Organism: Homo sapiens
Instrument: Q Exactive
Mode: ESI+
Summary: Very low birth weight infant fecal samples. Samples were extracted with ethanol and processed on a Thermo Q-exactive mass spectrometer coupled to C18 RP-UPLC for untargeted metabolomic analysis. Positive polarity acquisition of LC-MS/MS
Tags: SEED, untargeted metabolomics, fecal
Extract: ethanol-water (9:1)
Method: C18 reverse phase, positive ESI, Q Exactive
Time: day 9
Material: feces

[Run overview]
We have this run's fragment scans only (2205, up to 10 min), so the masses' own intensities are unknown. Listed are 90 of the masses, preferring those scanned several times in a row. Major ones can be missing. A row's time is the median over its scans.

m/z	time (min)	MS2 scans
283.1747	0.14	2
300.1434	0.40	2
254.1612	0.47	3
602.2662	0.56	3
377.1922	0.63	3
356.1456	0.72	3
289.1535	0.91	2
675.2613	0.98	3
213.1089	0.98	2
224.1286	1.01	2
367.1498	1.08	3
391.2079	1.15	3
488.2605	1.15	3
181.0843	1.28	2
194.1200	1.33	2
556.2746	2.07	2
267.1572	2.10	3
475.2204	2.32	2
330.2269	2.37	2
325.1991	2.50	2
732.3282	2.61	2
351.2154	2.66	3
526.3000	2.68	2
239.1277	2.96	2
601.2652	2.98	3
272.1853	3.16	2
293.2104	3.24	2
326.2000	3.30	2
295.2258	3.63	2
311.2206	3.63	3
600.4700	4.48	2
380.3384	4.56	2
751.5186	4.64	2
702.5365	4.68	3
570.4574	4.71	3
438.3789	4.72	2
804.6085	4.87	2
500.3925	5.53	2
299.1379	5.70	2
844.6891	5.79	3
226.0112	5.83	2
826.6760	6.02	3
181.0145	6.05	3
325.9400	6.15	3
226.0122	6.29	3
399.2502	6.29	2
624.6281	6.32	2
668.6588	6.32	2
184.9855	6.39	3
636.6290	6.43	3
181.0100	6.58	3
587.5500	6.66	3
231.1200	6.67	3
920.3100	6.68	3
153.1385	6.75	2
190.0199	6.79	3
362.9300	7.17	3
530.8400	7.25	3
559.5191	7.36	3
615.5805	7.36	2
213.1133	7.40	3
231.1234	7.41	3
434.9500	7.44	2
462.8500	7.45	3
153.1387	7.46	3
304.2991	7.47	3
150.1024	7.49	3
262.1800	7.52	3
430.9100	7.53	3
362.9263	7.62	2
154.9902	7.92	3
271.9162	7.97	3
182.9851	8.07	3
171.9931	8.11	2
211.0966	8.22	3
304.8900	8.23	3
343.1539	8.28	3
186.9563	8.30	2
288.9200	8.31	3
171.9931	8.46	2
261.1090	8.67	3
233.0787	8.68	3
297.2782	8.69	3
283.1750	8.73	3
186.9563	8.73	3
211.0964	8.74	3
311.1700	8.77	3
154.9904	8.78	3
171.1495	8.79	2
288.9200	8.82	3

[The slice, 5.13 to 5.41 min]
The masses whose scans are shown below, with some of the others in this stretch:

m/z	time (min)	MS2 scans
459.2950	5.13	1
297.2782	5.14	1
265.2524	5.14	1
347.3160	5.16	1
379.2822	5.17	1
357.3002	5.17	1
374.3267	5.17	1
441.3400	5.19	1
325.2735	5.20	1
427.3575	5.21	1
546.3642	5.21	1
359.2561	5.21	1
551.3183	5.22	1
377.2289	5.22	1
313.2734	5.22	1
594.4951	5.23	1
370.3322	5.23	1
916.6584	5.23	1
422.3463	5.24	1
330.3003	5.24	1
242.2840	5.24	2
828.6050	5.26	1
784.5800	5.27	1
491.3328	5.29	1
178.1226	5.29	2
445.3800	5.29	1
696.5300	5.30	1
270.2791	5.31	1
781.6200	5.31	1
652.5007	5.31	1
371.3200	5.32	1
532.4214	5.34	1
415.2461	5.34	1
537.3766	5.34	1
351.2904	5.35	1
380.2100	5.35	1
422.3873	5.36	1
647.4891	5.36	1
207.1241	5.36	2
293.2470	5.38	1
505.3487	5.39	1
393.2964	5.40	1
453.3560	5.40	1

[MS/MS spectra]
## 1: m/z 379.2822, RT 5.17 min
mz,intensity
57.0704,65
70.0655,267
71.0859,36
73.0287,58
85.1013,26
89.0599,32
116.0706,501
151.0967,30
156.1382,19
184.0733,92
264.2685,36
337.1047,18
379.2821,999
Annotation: Small ions: 116.0706 C5H10NO2+, 89.0599 C4H9O2+, 85.1013 C6H13+, 73.0287 C3H5O2+, 71.0859 C5H11+, 70.0655 C4H8N+, 57.0704 C4H9+. Commonly read as 70.0655 (proline immonium), though other structures fit. Formula: undetermined. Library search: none.

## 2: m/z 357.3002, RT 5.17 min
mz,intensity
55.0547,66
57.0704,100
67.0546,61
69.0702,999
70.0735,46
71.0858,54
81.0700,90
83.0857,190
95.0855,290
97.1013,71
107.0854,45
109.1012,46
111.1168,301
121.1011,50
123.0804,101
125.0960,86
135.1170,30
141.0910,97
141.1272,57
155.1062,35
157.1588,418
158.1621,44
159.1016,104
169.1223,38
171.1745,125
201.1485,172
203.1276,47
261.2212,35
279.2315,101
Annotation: Ion C21H41O4+, likely [M+H]+ of C21H40O4; structure open. Estimated probability 0.84.
Peaks: 55.0547: C4H7+; 57.0704: C4H9+; 67.0546: C5H7+; 69.0702: C5H9+; 71.0858: C5H11+; 81.0700: C6H9+; 83.0857: C6H11+; 95.0855: C7H11+; 97.1013: C7H13+; 107.0854: C8H11+; 109.1012: C8H13+; 111.1168: C8H15+; 121.1011: C9H13+; 123.0804: C8H11O+; 125.0960: C8H13O+; 141.0910: C8H13O2+; 141.1272: C9H17O+; 157.1588: C10H21O+; 159.1016: C8H15O3+; 171.1745: C11H23O+; 201.1485: C11H21O3+; 203.1276: C10H19O4+; 279.2315: C18H31O2+

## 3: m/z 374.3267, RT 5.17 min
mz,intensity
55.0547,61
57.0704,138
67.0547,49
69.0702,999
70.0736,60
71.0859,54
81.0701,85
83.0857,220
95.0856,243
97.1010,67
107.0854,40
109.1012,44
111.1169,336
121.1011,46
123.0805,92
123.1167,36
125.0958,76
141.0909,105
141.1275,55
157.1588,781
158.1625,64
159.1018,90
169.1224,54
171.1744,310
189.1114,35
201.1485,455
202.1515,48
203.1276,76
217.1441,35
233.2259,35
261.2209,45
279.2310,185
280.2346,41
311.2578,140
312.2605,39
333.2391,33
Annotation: Appears at about the same time as scan 2, and the two masses fit one molecule, C21H40O4, as [M+H]+ there and [M+NH4]+ here. That would make the ion C21H44NO4+.
Peaks: 55.0547: C4H7+; 57.0704: C4H9+; 67.0547: C5H7+; 69.0702: C5H9+; 71.0859: C5H11+; 81.0701: C6H9+; 83.0857: C6H11+; 95.0856: C7H11+; 97.1010: C7H13+; 107.0854: C8H11+; 109.1012: C8H13+; 111.1169: C8H15+; 121.1011: C9H13+; 123.0805: C8H11O+; 125.0958: C8H13O+; 141.0909: C8H13O2+; 141.1275: C9H17O+; 157.1588: C10H21O+; 159.1018: C8H15O3+; 169.1224: C10H17O2+; 171.1744: C11H23O+; 201.1485: C11H21O3+; 203.1276: C10H19O4+; 261.2209: C18H29O+; 279.2310: C18H31O2+; 311.2578: C19H35O3+

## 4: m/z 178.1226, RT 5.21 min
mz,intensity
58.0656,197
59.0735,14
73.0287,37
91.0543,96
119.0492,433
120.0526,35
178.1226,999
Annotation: Ion formula C11H16NO+; adduct and structure open. Estimated probability 1.00. Likely class: Benzene and substituted derivatives.
Peaks: 58.0656: C3H8N+; 91.0543: C7H7+; 119.0492: C8H7O+; 178.1226: C11H16NO+ precursor
Chance of each structure for C11H16NO [M]+: (3-formylphenyl)methyl-trimethylazanium, C[N+](C)(C)Cc1cccc(C=O)c1 (0.34); (2-formylphenyl)methyl-trimethylazanium, C[N+](C)(C)Cc1ccccc1C=O (0.27); trimethyl(phenacyl)azanium, C[N+](C)(C)CC(=O)c1ccccc1 (0.16); (4-formylphenyl)methyl-trimethylazanium, C[N+](C)(C)Cc1ccc(C=O)cc1 (0.04); something else (0.19)

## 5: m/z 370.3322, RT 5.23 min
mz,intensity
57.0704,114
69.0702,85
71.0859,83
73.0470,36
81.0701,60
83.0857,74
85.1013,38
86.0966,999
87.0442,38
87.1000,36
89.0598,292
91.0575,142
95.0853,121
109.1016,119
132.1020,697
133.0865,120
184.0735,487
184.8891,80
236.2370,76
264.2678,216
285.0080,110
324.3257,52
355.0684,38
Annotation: Small ions: 133.0865 C6H13O3+, 109.1016 C8H13+, 95.0853 C7H11+, 89.0598 C4H9O2+, 86.0966 C5H12N+, 83.0857 C6H11+, 81.0701 C6H9+, 71.0859 C5H11+, 69.0702 C5H9+, 57.0704 C4H9+. Commonly read as 89.0598 (polyethylene glycol unit), though other structures fit. Formula: undetermined. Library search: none.

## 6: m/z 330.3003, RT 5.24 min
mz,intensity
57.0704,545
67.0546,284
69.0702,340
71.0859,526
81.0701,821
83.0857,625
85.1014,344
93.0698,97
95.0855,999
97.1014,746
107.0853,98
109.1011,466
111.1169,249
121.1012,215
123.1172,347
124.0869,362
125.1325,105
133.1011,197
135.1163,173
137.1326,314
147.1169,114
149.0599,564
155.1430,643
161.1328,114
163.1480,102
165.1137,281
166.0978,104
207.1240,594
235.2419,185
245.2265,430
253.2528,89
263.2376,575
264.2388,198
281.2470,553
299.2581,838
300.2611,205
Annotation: Ion C19H40NO3+, likely [M+NH4]+ of C19H36O3; structure open. Estimated probability 0.84.
Peaks: 57.0704: C4H9+; 67.0546: C5H7+; 69.0702: C5H9+; 71.0859: C5H11+; 81.0701: C6H9+; 83.0857: C6H11+; 85.1014: C6H13+; 93.0698: C7H9+; 95.0855: C7H11+; 97.1014: C7H13+; 107.0853: C8H11+; 109.1011: C8H13+; 111.1169: C8H15+; 121.1012: C9H13+; 123.1172: C9H15+; 125.1325: C9H17+; 133.1011: C10H13+; 135.1163: C10H15+; 137.1326: C10H17+; 147.1169: C11H15+; 155.1430: C10H19O+; 161.1328: C12H17+; 163.1480: C12H19+; 235.2419: C17H31+; 245.2265: C18H29+; 253.2528: C17H33O+; 263.2376: C18H31O+; 281.2470: C18H33O2+; 299.2581: C18H35O3+

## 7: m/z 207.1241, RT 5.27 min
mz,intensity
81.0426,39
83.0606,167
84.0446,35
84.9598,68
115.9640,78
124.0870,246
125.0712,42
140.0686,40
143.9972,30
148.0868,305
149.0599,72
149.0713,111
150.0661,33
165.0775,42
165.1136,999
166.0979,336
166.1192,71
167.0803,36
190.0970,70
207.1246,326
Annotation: Ion formula C10H15N4O+; adduct and structure open. Estimated probability 1.00.
Peaks: 83.0606: C4H7N2+; 124.0870: C6H10N3+; 125.0712: C6H9N2O+; 148.0868: C8H10N3+; 149.0713: C8H9N2O+; 165.0775: C7H9N4O+; 165.1136: C8H13N4+; 166.0979: C8H12N3O+; 190.0970: C10H12N3O+; 207.1246: C10H15N4O+ precursor

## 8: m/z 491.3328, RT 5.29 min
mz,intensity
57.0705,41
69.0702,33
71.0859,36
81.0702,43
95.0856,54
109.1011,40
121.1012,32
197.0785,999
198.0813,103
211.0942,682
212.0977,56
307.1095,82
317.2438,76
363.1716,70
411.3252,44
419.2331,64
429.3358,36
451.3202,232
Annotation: Ion formula probably C27H48NaO6+. This ion alone may not settle the call. Estimated probability 0.67.
Peaks: 57.0705: C4H9+; 81.0702: C6H9+; 95.0856: C7H11+; 197.0785: C8H14NaO4+; 211.0942: C9H16NaO4+; 317.2438: C19H34NaO2+; 411.3252: C26H44NaO2+

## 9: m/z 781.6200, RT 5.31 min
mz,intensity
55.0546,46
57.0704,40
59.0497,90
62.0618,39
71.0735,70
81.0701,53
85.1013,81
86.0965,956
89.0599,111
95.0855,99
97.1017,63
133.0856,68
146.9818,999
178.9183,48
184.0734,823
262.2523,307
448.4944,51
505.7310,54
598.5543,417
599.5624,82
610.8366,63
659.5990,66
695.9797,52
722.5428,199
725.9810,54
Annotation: Ion C43H87N2NaO6P+, likely [M+Na]+ of C43H87N2O6P; structure open. Estimated probability 0.72.
Peaks: 55.0546: C4H7+; 57.0704: C4H9+; 59.0497: C3H7O+; 81.0701: C6H9+; 85.1013: C6H13+; 86.0965: C5H12N+; 95.0855: C7H11+; 97.1017: C7H13+; 146.9818: C2H5NaO4P+; 722.5428: C40H78NNaO6P+

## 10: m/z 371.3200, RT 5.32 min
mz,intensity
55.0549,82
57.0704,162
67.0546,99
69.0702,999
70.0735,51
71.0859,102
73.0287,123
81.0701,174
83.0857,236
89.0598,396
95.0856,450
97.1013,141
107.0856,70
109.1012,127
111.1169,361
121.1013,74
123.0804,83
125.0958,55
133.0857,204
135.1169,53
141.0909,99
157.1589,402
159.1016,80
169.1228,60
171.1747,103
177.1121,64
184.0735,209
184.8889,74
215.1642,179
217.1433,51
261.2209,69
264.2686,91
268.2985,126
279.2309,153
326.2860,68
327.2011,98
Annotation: Small ions: 169.1228 C10H17O2+, 135.1169 C10H15+, 121.1013 C9H13+, 111.1169 C8H15+, 109.1012 C8H13+, 107.0856 C8H11+, 97.1013 C7H13+, 95.0856 C7H11+, 89.0598 C4H9O2+, 83.0857 C6H11+, 81.0701 C6H9+, 73.0287 C3H5O2+, 71.0859 C5H11+, 69.0702 C5H9+, 67.0546 C5H7+, 57.0704 C4H9+, 55.0549 C4H7+. Commonly read as 89.0598 (polyethylene glycol unit), though other structures fit. Formula: undetermined. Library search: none.

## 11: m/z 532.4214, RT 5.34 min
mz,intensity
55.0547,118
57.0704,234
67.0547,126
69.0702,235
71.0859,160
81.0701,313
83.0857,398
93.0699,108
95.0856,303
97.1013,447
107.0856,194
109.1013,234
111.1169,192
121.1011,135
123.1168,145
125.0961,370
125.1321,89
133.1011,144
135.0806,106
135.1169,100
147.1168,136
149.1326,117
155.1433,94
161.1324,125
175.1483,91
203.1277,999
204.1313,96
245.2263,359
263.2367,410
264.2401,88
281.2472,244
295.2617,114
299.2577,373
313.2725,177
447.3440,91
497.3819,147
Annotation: Ion C29H58NO7+, likely [M+NH4]+ of C29H54O7; structure open. Estimated probability 0.98. Likely class: Fatty Acyls.
Peaks: 55.0547: C4H7+; 57.0704: C4H9+; 67.0547: C5H7+; 69.0702: C5H9+; 71.0859: C5H11+; 81.0701: C6H9+; 83.0857: C6H11+; 93.0699: C7H9+; 95.0856: C7H11+; 97.1013: C7H13+; 107.0856: C8H11+; 109.1013: C8H13+; 111.1169: C8H15+; 121.1011: C9H13+; 123.1168: C9H15+; 125.0961: C8H13O+; 125.1321: C9H17+; 133.1011: C10H13+; 135.0806: C9H11O+; 135.1169: C10H15+; 147.1168: C11H15+; 149.1326: C11H17+; 155.1433: C10H19O+; 161.1324: C12H17+; 175.1483: C13H19+; 203.1277: C10H19O4+; 245.2263: C18H29+; 263.2367: C18H31O+; 281.2472: C18H33O2+; 295.2617: C19H35O2+; 299.2577: C18H35O3+; 313.2725: C19H37O3+; 497.3819: C29H53O6+

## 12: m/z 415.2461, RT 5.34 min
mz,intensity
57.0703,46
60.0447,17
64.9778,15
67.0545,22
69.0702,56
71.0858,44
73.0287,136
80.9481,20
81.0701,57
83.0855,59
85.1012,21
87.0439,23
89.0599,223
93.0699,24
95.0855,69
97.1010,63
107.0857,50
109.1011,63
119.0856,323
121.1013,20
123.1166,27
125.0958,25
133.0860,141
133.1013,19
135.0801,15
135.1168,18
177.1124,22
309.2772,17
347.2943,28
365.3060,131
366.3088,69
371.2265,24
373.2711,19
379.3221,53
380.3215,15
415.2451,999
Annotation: Small ions: 135.1168 C10H15+, 133.1013 C10H13+, 123.1166 C9H15+, 121.1013 C9H13+, 119.0856 C9H11+, 109.1011 C8H13+, 107.0857 C8H11+, 97.1010 C7H13+, 95.0855 C7H11+, 93.0699 C7H9+, 89.0599 C4H9O2+, 87.0439 C4H7O2+, 85.1012 C6H13+, 83.0855 C6H11+, 81.0701 C6H9+, 73.0287 C3H5O2+, 71.0858 C5H11+, 69.0702 C5H9+, 67.0545 C5H7+, 60.0447 C2H6NO+, 57.0703 C4H9+. Commonly read as 89.0599 (polyethylene glycol unit), though other structures fit. Candidate ion formulas, none certain: C25H35O5+ 0.14. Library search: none.

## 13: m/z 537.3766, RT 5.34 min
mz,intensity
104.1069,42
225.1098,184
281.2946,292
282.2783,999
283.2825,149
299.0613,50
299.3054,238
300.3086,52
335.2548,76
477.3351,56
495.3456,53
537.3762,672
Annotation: Elutes with scan 11, and together they fit one molecule, C29H54O7, as [M+NH4]+ there and [M+Na]+ here. The ion is then C29H54NaO7+.

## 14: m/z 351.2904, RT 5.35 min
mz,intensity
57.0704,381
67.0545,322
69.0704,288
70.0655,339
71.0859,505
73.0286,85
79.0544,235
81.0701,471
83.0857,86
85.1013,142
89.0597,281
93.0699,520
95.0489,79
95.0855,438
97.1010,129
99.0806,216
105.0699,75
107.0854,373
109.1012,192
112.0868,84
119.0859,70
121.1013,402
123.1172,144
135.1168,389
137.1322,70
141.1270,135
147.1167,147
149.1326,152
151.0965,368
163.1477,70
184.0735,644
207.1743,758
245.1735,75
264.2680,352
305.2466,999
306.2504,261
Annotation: Small ions: 163.1477 C12H19+, 149.1326 C11H17+, 147.1167 C11H15+, 137.1322 C10H17+, 135.1168 C10H15+, 123.1172 C9H15+, 121.1013 C9H13+, 119.0859 C9H11+, 109.1012 C8H13+, 107.0854 C8H11+, 105.0699 C8H9+, 97.1010 C7H13+, 95.0855 C7H11+, 93.0699 C7H9+, 89.0597 C4H9O2+, 85.1013 C6H13+, 83.0857 C6H11+, 81.0701 C6H9+, 79.0544 C6H7+, 73.0286 C3H5O2+, 71.0859 C5H11+, 70.0655 C4H8N+, 69.0704 C5H9+, 67.0545 C5H7+, 57.0704 C4H9+. Commonly read as 89.0597 (polyethylene glycol unit), 70.0655 (proline immonium), though other structures fit. Formula: undetermined. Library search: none.

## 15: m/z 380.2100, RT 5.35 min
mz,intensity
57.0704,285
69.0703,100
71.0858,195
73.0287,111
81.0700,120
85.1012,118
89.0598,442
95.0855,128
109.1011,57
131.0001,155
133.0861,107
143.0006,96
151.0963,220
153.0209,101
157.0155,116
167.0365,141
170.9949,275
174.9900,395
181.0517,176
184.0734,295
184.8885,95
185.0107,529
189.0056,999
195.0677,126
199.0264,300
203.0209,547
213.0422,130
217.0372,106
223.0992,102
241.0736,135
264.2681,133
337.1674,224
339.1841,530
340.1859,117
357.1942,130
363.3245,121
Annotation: Reads as metal adduct ion. This scan alone may not settle the call. Estimated probability 0.85.

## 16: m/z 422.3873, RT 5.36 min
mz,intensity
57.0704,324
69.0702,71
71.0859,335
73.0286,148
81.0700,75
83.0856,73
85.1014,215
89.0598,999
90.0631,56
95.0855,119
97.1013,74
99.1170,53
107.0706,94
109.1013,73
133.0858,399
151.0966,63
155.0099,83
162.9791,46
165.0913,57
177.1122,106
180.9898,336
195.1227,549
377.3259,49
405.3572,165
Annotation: Small ions: 109.1013 C8H13+, 107.0706 C4H11O3+, 99.1170 C7H15+, 97.1013 C7H13+, 95.0855 C7H11+, 89.0598 C4H9O2+, 85.1014 C6H13+, 83.0856 C6H11+, 81.0700 C6H9+, 73.0286 C3H5O2+, 71.0859 C5H11+, 69.0702 C5H9+, 57.0704 C4H9+. Commonly read as 89.0598 (polyethylene glycol unit), though other structures fit. Formula: undetermined. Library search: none.

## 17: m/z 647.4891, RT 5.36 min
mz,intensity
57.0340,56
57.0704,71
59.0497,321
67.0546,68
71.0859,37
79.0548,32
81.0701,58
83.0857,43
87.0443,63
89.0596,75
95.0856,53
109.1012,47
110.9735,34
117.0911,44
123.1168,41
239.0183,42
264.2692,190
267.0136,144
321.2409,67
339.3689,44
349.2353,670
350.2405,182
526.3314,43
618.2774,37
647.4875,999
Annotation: Small ions: 123.1168 C9H15+, 109.1012 C8H13+, 95.0856 C7H11+, 89.0596 C4H9O2+, 87.0443 C4H7O2+, 83.0857 C6H11+, 81.0701 C6H9+, 71.0859 C5H11+, 67.0546 C5H7+, 59.0497 C3H7O+, 57.0704 C4H9+, 57.0340 C3H5O+. Formula: undetermined. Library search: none.

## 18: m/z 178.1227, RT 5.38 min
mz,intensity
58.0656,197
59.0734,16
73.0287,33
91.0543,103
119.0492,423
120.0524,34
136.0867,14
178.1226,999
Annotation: Ion formula C11H16NO+; adduct and structure open. This scan alone may not settle the call. Estimated probability 0.98.
Peaks: 58.0656: C3H8N+; 91.0543: C7H7+; 119.0492: C8H7O+; 178.1226: C11H16NO+ precursor
Chance of each structure for C11H16NO [M]+: (2-formylphenyl)methyl-trimethylazanium, C[N+](C)(C)Cc1ccccc1C=O (0.07); (3-formylphenyl)methyl-trimethylazanium, C[N+](C)(C)Cc1cccc(C=O)c1 (0.04); something else (0.89)

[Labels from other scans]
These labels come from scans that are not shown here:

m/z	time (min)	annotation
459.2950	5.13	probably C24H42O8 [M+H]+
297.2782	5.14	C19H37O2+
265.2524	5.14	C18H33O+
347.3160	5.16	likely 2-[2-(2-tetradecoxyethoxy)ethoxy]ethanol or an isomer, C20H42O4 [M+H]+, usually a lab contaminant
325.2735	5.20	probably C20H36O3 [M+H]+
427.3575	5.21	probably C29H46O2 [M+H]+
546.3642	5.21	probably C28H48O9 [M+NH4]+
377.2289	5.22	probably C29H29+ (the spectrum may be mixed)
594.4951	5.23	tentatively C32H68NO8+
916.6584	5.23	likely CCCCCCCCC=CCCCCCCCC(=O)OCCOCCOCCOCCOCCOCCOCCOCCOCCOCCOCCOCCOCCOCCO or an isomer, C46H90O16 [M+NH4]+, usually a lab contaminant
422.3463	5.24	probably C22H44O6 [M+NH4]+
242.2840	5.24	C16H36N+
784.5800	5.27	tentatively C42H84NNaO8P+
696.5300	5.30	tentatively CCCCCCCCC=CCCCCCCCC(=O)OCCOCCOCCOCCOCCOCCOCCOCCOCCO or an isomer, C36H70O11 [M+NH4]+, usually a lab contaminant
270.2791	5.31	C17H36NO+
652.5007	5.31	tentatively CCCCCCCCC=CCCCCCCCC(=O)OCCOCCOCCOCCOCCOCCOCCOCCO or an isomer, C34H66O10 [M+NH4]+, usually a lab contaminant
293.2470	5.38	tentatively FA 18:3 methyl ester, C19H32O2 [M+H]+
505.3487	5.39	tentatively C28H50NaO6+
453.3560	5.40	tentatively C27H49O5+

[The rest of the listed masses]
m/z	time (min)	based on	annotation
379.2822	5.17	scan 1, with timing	probably [M+Na]+ of the molecule that gives 357.3002 (C21H40O4)
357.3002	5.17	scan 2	probably C21H40O4 [M+H]+
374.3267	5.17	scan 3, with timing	probably [M+NH4]+ of the molecule that gives 357.3002 (C21H40O4)
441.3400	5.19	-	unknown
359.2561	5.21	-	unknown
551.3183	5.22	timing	probably [M+Na]+ of the molecule that gives 546.3642 (C28H48O9)
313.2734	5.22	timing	probably [M+H]+ of the molecule that gives 330.3003 (C19H36O3)
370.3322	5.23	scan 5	unknown
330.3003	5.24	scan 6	probably C19H36O3 [M+NH4]+
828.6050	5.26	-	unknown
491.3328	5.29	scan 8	tentatively C27H48NaO6+
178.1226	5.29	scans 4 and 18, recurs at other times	C11H16NO+ (perhaps background, or a peak's tail)
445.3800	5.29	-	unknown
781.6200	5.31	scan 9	probably C43H87N2O6P [M+Na]+
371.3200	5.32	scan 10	unknown
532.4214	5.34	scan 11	probably C29H54O7 [M+NH4]+
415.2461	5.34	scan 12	unknown
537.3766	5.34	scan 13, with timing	probably [M+Na]+ of the molecule that gives 532.4214 (C29H54O7)
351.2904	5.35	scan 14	unknown
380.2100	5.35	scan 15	probably a metal adduct ion
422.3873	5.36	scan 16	unknown
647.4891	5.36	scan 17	unknown
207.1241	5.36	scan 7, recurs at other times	C10H15N4O+ (perhaps background, or a peak's tail)
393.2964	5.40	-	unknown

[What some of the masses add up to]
- At 5.17 min, 3 masses probably come from one molecule, C21H40O4: 357.3002 [M+H]+, 379.2822 [M+Na]+ and 374.3267 [M+NH4]+.
- At 5.21 min, 2 masses probably come from one molecule, C28H48O9: 546.3642 [M+NH4]+ and 551.3183 [M+Na]+.
- At 5.24 min, 2 masses probably come from one molecule, C19H36O3: 330.3003 [M+NH4]+ and 313.2734 [M+H]+.
- At 5.34 min, 2 masses probably come from one molecule, C29H54O7: 532.4214 [M+NH4]+ and 537.3766 [M+Na]+.